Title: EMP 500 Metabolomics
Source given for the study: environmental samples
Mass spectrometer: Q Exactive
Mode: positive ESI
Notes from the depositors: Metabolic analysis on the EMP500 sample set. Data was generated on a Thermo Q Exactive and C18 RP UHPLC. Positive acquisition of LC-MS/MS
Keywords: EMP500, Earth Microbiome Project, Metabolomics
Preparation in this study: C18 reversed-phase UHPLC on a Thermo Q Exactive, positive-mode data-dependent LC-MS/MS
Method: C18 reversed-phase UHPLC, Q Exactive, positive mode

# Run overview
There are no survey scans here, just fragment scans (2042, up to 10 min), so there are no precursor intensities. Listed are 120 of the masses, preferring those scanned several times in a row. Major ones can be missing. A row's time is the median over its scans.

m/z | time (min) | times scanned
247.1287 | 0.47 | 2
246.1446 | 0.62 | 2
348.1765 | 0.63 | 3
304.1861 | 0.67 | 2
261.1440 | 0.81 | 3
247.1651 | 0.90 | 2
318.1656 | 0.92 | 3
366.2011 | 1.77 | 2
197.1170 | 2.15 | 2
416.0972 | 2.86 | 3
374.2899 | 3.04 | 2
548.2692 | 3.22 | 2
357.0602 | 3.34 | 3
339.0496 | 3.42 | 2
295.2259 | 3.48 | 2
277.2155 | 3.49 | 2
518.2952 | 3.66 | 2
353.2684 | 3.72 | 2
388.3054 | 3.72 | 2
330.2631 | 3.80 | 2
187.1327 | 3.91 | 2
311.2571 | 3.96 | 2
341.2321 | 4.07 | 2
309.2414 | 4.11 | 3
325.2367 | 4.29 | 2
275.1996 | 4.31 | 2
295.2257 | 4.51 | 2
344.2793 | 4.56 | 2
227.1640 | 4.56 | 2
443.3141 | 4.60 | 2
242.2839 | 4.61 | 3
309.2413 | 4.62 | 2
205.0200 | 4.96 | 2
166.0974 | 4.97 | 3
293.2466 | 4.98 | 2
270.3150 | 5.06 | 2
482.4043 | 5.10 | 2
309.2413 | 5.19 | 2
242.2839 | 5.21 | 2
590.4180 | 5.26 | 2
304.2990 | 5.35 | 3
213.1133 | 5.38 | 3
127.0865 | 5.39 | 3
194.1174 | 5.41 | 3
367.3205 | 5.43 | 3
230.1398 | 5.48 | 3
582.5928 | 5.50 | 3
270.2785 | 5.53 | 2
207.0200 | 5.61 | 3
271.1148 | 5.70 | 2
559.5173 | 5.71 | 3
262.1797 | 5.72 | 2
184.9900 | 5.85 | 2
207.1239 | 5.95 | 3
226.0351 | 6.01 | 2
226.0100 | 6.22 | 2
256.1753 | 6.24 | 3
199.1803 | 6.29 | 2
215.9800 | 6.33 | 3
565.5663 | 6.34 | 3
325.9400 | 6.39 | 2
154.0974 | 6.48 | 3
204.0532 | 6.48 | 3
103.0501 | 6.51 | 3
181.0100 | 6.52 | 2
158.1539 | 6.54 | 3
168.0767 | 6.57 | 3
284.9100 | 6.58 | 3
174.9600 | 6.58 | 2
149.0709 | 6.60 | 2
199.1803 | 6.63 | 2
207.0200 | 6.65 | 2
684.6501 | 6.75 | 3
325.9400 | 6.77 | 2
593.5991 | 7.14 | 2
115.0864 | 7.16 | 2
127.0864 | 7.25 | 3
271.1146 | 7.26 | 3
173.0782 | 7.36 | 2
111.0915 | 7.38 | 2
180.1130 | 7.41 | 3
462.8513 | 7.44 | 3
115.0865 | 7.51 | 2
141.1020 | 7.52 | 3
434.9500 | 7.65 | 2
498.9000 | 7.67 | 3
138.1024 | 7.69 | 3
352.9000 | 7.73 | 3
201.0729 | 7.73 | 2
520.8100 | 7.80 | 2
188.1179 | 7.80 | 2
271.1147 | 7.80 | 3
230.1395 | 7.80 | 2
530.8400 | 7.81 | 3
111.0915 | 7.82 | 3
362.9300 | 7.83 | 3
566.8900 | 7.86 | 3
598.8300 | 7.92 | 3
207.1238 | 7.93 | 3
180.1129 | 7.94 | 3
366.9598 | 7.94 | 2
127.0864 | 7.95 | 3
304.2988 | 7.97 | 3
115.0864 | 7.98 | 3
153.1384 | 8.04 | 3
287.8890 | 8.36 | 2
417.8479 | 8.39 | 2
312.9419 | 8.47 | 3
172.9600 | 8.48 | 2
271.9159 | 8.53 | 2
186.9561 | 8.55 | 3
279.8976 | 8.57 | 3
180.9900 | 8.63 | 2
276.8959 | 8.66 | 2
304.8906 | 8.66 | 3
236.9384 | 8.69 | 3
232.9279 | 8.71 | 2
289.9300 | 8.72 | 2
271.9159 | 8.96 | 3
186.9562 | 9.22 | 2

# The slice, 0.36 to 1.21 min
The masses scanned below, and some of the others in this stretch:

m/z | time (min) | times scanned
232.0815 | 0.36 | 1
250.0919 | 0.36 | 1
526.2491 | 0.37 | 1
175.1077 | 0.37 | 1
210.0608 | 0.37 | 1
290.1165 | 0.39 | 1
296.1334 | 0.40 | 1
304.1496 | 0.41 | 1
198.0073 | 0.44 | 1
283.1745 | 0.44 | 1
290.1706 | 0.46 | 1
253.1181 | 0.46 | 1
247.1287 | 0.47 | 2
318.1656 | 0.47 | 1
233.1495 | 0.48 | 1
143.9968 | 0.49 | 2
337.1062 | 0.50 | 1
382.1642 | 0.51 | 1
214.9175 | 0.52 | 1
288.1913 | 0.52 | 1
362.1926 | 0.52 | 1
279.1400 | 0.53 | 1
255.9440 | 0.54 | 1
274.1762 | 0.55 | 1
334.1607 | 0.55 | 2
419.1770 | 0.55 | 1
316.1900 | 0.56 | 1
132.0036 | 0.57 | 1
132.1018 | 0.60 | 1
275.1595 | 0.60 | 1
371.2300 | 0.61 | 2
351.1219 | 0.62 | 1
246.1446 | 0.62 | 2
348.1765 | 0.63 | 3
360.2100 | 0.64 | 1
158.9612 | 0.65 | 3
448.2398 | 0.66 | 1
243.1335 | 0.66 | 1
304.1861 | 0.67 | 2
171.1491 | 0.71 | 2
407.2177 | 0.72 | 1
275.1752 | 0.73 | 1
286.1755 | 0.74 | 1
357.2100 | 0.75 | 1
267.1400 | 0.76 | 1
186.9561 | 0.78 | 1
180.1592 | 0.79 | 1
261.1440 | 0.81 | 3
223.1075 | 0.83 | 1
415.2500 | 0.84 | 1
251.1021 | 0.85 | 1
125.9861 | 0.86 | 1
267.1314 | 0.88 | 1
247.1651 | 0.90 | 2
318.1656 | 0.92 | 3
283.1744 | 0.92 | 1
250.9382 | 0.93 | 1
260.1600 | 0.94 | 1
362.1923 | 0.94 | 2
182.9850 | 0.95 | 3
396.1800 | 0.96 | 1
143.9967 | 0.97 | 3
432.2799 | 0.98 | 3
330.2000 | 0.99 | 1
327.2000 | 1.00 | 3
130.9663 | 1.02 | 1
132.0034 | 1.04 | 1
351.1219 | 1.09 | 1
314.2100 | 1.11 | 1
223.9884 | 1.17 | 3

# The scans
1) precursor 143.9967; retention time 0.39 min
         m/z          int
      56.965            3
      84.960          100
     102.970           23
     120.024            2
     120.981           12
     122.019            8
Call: Likely inorganic or metal-containing ion. Estimated probability 0.80.

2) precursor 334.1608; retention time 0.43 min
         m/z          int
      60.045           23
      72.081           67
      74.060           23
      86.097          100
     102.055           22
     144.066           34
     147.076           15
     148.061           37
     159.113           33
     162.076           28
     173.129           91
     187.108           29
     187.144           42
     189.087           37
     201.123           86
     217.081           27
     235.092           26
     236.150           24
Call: Ion C13H24N3O7+, likely [M+H]+ of C13H23N3O7; structure open. Estimated probability 0.93.
Peak assignments:
60.045 = C2H6NO+
72.081 = C4H10N+
74.060 = C3H8NO+
86.097 = C5H12N+
102.055 = C4H8NO2+
144.066 = C6H10NO3+
147.076 = C5H11N2O3+
148.061 = C5H10NO4+
159.113 = C7H15N2O2+
162.076 = C6H12NO4+
173.129 = C8H17N2O2+
187.108 = C8H15N2O3+
187.144 = C9H19N2O2+
189.087 = C7H13N2O4+
201.123 = C9H17N2O3+
217.081 = C8H13N2O5+
235.092 = C8H15N2O6+ (loss of C5H9NO)
236.150 = C10H22NO5+ (loss of C3H2N2O2)

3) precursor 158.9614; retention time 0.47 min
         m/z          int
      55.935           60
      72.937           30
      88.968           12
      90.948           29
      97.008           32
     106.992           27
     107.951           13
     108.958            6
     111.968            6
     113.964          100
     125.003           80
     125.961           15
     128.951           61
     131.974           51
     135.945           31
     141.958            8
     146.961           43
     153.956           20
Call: Likely salt cluster ion. Estimated probability 0.80.

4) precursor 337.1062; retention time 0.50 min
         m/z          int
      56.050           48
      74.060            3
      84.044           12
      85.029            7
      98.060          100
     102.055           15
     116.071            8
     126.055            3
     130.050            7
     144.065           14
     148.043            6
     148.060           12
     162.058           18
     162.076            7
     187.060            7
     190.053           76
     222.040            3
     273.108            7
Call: Ion formula probably C18H18NaO5+. Another ion of the same compound would help confirm this. Much of the strong signal is not assigned to this ion.

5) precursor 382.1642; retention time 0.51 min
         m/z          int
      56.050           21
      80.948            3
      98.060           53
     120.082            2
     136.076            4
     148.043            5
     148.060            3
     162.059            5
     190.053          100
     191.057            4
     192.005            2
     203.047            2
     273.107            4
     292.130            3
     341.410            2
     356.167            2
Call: By mass alone: 56.050 C3H6N+. Formula candidates: C14H28N3O7S+, score 0.11. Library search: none.

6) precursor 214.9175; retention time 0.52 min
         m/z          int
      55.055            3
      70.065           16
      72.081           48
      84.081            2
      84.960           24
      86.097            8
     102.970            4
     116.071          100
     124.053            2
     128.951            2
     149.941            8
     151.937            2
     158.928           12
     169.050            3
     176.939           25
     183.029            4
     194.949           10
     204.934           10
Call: Likely inorganic or metal-containing ion. This scan alone may not settle the call. Estimated probability 0.78.

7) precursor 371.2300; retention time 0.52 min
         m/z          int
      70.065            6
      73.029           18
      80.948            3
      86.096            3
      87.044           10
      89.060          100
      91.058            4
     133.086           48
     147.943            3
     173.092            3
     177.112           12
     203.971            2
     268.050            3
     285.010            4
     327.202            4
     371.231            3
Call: [M+H]+ of C16H34O9; probably Octaethylene glycol, OCCOCCOCCOCCOCCOCCOCCOCCO or a near isomer. Estimated probability 0.76.
Peak assignments:
73.029 = C3H5O2+
87.044 = C4H7O2+
89.060 = C4H9O2+
133.086 = C6H13O3+
177.112 = C8H17O4+
327.202 = C14H31O8+ (loss of C2H4O)
371.231 = precursor
Ranked candidates for C16H34O9 [M+H]+:
Octaethylene glycol, OCCOCCOCCOCCOCCOCCOCCOCCO 0.45
something else 0.55

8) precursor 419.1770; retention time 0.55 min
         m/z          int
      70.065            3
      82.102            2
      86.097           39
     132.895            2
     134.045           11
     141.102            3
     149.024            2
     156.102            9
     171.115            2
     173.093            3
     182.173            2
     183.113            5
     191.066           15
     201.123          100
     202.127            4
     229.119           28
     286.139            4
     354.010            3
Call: Ion C16H27N4O9+, likely [M+H]+ of C16H26N4O9; structure open. Estimated probability 0.99. Class: Polypeptides.
Peak assignments:
86.097 = C5H12N+
134.045 = C4H8NO4+
156.102 = C8H14NO2+
183.113 = C9H15N2O2+
191.066 = C6H11N2O5+
201.123 = C9H17N2O3+
229.119 = C10H17N2O4+
Ranked candidates for C16H26N4O9 [M+H]+:
CC(C)CC(NC(=O)C(N)CC(=O)O)C(=O)NCC(=O)NC(CC(=O)O)C(=O)O (in silico) 0.10
something else 0.90

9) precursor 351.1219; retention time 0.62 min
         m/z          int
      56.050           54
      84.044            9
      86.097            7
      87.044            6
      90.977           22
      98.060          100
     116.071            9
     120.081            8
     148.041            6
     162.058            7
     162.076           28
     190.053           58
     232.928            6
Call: By mass alone: 120.081 C8H10N+, 116.071 C5H10NO2+, 87.044 C4H7O2+, 86.097 C5H12N+, 84.044 C4H6NO+, 56.050 C3H6N+. Formula candidates: C13H23N2O7S+, score 0.25. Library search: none.

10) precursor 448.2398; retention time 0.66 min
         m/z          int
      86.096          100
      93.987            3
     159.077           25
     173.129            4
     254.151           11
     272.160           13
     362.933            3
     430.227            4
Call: Ion formula probably C21H35N3NaO6+. Another ion of the same compound would help confirm this. Estimated probability 0.65.
Peak assignments:
86.096 = C5H12N+
159.077 = C6H11N2O3+
173.129 = C8H17N2O2+

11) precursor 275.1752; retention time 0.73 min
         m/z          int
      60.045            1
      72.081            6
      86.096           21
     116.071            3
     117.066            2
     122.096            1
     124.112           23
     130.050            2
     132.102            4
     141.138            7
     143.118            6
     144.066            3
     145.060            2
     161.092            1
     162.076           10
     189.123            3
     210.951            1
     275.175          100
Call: Ion C16H23N2O2+, likely [M+H]+ of C16H22N2O2; structure open. Estimated probability 0.91.
Peak assignments:
60.045 = C2H6NO+
72.081 = C4H10N+
86.096 = C5H12N+
116.071 = C5H10NO2+
117.066 = C4H9N2O2+
122.096 = C8H12N+
124.112 = C8H14N+
132.102 = C6H14NO2+
141.138 = C8H17N2+
143.118 = C7H15N2O+
275.175 = precursor

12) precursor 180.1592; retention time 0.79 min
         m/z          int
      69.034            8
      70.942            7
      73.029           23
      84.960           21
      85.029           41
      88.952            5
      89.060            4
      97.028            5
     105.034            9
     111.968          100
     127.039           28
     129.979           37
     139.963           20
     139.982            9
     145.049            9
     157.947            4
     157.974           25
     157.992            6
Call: Likely inorganic or metal-containing ion. This scan alone may not settle the call. Estimated probability 0.77.

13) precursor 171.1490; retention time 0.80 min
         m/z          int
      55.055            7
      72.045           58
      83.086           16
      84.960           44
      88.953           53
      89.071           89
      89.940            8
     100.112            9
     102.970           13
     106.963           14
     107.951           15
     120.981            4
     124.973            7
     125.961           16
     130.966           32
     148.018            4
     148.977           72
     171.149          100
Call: Ion C9H19N2O+, likely [M+H]+ of C9H18N2O; structure open.

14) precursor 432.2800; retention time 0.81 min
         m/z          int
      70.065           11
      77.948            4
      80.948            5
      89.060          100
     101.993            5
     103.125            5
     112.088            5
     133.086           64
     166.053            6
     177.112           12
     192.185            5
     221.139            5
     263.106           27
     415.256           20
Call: Likely Nonaethylene glycol, OCCOCCOCCOCCOCCOCCOCCOCCOCCO (C18H38O10, [M+NH4]+). Estimated probability 0.84. Class: Organooxygen compounds.
Peak assignments:
89.060 = C4H9O2+ (piece *CCOCCO)
133.086 = C6H13O3+ (piece *CCOCCOCCO)
177.112 = C8H17O4+ (piece *CCOCCOCCOCCO)
221.139 = C10H21O5+ (piece *CCOCCOCCOCCOCCO)
415.256 = C18H39O10+ (loss of NH3)
Ranked candidates for C18H38O10 [M+NH4]+:
Nonaethylene glycol, OCCOCCOCCOCCOCCOCCOCCOCCOCCO 0.84
something else 0.16

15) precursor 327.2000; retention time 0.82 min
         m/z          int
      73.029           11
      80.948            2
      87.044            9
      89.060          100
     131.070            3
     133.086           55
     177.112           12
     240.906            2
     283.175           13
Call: Likely heptaethylene glycol, OCCOCCOCCOCCOCCOCCOCCO (C14H30O8, [M+H]+). Estimated probability 0.74. Class: Organooxygen compounds.
Peak assignments:
73.029 = C3H5O2+
87.044 = C4H7O2+
89.060 = C4H9O2+ (piece *CCOCCO)
133.086 = C6H13O3+ (piece *CCOCCOCCO)
177.112 = C8H17O4+ (piece *CCOCCOCCOCCO)
283.175 = C12H27O7+ (loss of C2H4O)
Ranked candidates for C14H30O8 [M+H]+:
heptaethylene glycol, OCCOCCOCCOCCOCCOCCOCCO 0.74
something else 0.26

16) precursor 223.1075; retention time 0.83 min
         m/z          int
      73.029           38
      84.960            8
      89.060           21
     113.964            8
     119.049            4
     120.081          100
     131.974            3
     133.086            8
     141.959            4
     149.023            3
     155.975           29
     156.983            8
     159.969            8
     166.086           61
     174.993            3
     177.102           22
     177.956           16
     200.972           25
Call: [M+H]+ of C11H14N2O3; probably Glycyl-phenylalanine, NCC(=O)NC(Cc1ccccc1)C(=O)O or a near isomer. Estimated probability 0.85. Class: Carboxylic acids and derivatives.
Peak assignments:
73.029 = C3H5O2+
120.081 = C8H10N+
166.086 = C9H12NO2+ (loss of C2H3NO)
177.102 = C10H13N2O+ (loss of CH2O2)

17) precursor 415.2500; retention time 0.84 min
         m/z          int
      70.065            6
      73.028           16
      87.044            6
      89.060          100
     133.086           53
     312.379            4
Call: Likely Nonaethylene glycol, OCCOCCOCCOCCOCCOCCOCCOCCOCCO (C18H38O10, [M+H]+). Estimated probability 0.75. Class: Organooxygen compounds.
Peak assignments:
73.028 = C3H5O2+
87.044 = C4H7O2+
89.060 = C4H9O2+ (piece *CCOCCO)
133.086 = C6H13O3+ (piece *CCOCCOCCO)
Ranked candidates for C18H38O10 [M+H]+:
Nonaethylene glycol, OCCOCCOCCOCCOCCOCCOCCOCCOCCO 0.75
something else 0.25

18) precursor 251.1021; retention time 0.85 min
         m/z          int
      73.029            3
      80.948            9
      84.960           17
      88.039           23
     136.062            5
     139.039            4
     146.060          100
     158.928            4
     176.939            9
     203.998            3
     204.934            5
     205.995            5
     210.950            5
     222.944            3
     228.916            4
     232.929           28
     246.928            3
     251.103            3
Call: Ion formula probably C12H15N2O4+. Estimated probability 0.79.
Peak assignments:
88.039 = C3H6NO2+
146.060 = C9H8NO+
251.103 = precursor

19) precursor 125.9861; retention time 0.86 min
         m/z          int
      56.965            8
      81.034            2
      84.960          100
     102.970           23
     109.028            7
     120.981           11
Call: Probably not a sample metabolite as such: calcium adduct ion, CaC3H4NO2+. Estimated probability 0.65.

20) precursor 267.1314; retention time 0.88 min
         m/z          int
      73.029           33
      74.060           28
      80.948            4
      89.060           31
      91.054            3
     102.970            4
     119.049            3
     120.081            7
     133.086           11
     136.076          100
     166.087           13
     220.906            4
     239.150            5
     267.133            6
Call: [M+H]+ of C13H18N2O4; a weak lead is H-Thr-Phe-OH, CC(O)C(N)C(=O)NC(Cc1ccccc1)C(=O)O or something close to it. This scan alone may not settle the call. Estimated probability 0.69.
Peak assignments:
73.029 = C3H5O2+
74.060 = C3H8NO+
89.060 = C4H9O2+
120.081 = C8H10N+
133.086 = C6H13O3+
136.076 = C8H10NO+
166.087 = C9H12NO2+
267.133 = precursor

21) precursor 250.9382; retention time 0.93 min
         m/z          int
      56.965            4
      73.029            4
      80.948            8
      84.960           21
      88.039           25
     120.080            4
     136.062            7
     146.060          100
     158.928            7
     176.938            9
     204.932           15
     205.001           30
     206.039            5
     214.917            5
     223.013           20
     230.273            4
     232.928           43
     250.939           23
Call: Mass differences fit H2O to 232.928, CH2O2 to 204.932. No formula scored well. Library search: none.

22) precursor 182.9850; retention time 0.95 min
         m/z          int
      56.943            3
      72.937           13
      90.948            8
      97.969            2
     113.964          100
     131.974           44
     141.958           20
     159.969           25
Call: Likely inorganic or metal-containing ion. Estimated probability 0.80.

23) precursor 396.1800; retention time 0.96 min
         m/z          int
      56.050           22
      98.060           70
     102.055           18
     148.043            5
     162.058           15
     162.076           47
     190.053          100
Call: By mass alone: 102.055 C4H8NO2+, 56.050 C3H6N+. Formula candidates: C15H30N3O7S+, score 0.19. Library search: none.

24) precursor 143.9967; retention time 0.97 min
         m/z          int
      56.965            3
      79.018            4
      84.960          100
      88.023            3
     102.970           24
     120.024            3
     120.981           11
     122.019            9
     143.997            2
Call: Likely inorganic or metal-containing ion. Estimated probability 0.80.

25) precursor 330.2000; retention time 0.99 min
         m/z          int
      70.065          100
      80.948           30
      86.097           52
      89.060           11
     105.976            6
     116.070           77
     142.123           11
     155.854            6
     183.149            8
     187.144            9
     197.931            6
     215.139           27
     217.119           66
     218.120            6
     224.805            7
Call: [M+H]+ of C15H27N3O5; a weak lead is Ile-Pro-Thr, CCC(C)C(N)C(=O)N1CCCC1C(=O)NC(C(=O)O)C(C)O or something close to it. Estimated probability 0.56. Class: Carboxylic acids and derivatives.
Peak assignments:
70.065 = C4H8N+
86.097 = C5H12N+
89.060 = C4H9O2+
116.070 = C5H10NO2+
142.123 = C8H16NO+
183.149 = C10H19N2O+
187.144 = C9H19N2O2+
215.139 = C10H19N2O3+
217.119 = C9H17N2O4+

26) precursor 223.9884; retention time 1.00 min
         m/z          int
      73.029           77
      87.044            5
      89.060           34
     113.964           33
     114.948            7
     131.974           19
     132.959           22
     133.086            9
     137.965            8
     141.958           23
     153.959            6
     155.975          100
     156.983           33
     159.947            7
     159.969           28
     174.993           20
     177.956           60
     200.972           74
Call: Likely inorganic or metal-containing ion. Estimated probability 0.80.

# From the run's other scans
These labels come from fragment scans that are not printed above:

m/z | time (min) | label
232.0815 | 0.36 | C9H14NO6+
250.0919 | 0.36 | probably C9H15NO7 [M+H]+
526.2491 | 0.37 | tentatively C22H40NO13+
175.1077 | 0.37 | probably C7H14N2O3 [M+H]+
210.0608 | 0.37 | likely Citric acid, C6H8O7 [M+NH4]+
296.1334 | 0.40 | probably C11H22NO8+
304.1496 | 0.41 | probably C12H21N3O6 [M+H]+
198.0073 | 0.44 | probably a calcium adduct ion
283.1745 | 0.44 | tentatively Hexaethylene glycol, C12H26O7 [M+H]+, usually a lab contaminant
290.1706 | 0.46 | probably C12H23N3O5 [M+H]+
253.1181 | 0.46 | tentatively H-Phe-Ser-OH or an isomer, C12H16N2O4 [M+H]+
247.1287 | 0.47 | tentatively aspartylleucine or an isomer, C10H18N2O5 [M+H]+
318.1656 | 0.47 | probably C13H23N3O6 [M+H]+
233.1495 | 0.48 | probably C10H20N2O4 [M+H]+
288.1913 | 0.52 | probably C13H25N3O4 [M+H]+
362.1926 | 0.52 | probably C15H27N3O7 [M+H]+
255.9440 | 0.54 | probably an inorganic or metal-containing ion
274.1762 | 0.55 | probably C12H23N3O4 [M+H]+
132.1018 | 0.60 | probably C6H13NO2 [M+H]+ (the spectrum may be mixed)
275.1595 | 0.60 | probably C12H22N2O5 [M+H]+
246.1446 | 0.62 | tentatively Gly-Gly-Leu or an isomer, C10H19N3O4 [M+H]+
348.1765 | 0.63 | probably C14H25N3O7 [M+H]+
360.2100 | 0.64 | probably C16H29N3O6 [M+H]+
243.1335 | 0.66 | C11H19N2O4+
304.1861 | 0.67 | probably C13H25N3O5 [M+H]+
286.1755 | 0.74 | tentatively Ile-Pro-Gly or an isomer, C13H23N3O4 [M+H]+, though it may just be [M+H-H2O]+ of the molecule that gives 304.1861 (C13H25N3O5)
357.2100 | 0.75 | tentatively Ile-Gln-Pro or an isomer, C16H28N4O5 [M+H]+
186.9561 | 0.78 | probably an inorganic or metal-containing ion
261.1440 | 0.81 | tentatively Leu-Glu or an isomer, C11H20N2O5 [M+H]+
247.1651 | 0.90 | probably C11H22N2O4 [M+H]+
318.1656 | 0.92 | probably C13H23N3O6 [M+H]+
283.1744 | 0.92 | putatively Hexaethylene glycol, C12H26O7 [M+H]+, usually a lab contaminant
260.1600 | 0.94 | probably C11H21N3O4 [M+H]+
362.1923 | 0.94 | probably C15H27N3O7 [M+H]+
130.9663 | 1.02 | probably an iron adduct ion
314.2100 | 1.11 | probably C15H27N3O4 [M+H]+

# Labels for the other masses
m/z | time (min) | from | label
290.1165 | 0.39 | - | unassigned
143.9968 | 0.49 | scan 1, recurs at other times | probably an inorganic or metal-containing ion (perhaps background, or a peak's tail)
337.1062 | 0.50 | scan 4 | tentatively C18H18NaO5+ (the spectrum may be mixed)
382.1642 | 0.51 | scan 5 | unassigned
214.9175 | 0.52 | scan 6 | probably an inorganic or metal-containing ion
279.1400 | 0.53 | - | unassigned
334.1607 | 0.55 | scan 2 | probably C13H23N3O7 [M+H]+
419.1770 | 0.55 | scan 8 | probably C16H26N4O9 [M+H]+
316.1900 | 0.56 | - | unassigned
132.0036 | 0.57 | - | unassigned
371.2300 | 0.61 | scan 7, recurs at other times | likely Octaethylene glycol or an isomer, C16H34O9 [M+H]+, usually a lab contaminant (perhaps background, or a peak's tail)
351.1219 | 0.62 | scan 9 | unassigned
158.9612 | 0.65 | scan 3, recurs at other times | probably a salt cluster ion (perhaps background, or a peak's tail)
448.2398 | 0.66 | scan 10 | tentatively C21H35N3NaO6+
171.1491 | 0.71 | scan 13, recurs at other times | probably C9H18N2O [M+H]+ (perhaps background, or a peak's tail)
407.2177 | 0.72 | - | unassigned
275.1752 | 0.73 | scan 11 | probably C16H22N2O2 [M+H]+
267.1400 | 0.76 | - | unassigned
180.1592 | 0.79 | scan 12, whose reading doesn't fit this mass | unassigned
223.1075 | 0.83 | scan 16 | likely Glycyl-phenylalanine or an isomer, C11H14N2O3 [M+H]+
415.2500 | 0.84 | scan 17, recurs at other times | likely Nonaethylene glycol, C18H38O10 [M+H]+, usually a lab contaminant (perhaps background, or a peak's tail)
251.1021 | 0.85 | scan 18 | tentatively C12H15N2O4+
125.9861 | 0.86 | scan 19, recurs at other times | probably a calcium adduct ion (perhaps background, or a peak's tail)
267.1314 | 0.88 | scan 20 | tentatively H-Thr-Phe-OH or an isomer, C13H18N2O4 [M+H]+
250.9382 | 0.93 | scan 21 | unassigned
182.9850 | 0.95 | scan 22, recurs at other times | probably an inorganic or metal-containing ion (perhaps background, or a peak's tail)
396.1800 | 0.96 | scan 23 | unassigned
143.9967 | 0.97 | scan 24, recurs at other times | probably an inorganic or metal-containing ion (perhaps background, or a peak's tail)
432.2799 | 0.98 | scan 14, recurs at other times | likely Nonaethylene glycol, C18H38O10 [M+NH4]+, usually a lab contaminant (perhaps background, or a peak's tail)
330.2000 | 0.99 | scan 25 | tentatively Ile-Pro-Thr or an isomer, C15H27N3O5 [M+H]+
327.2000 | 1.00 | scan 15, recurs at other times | likely heptaethylene glycol, C14H30O8 [M+H]+, usually a lab contaminant (perhaps background, or a peak's tail)
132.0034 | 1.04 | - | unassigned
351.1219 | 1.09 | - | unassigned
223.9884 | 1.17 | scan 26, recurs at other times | probably an inorganic or metal-containing ion (perhaps background, or a peak's tail)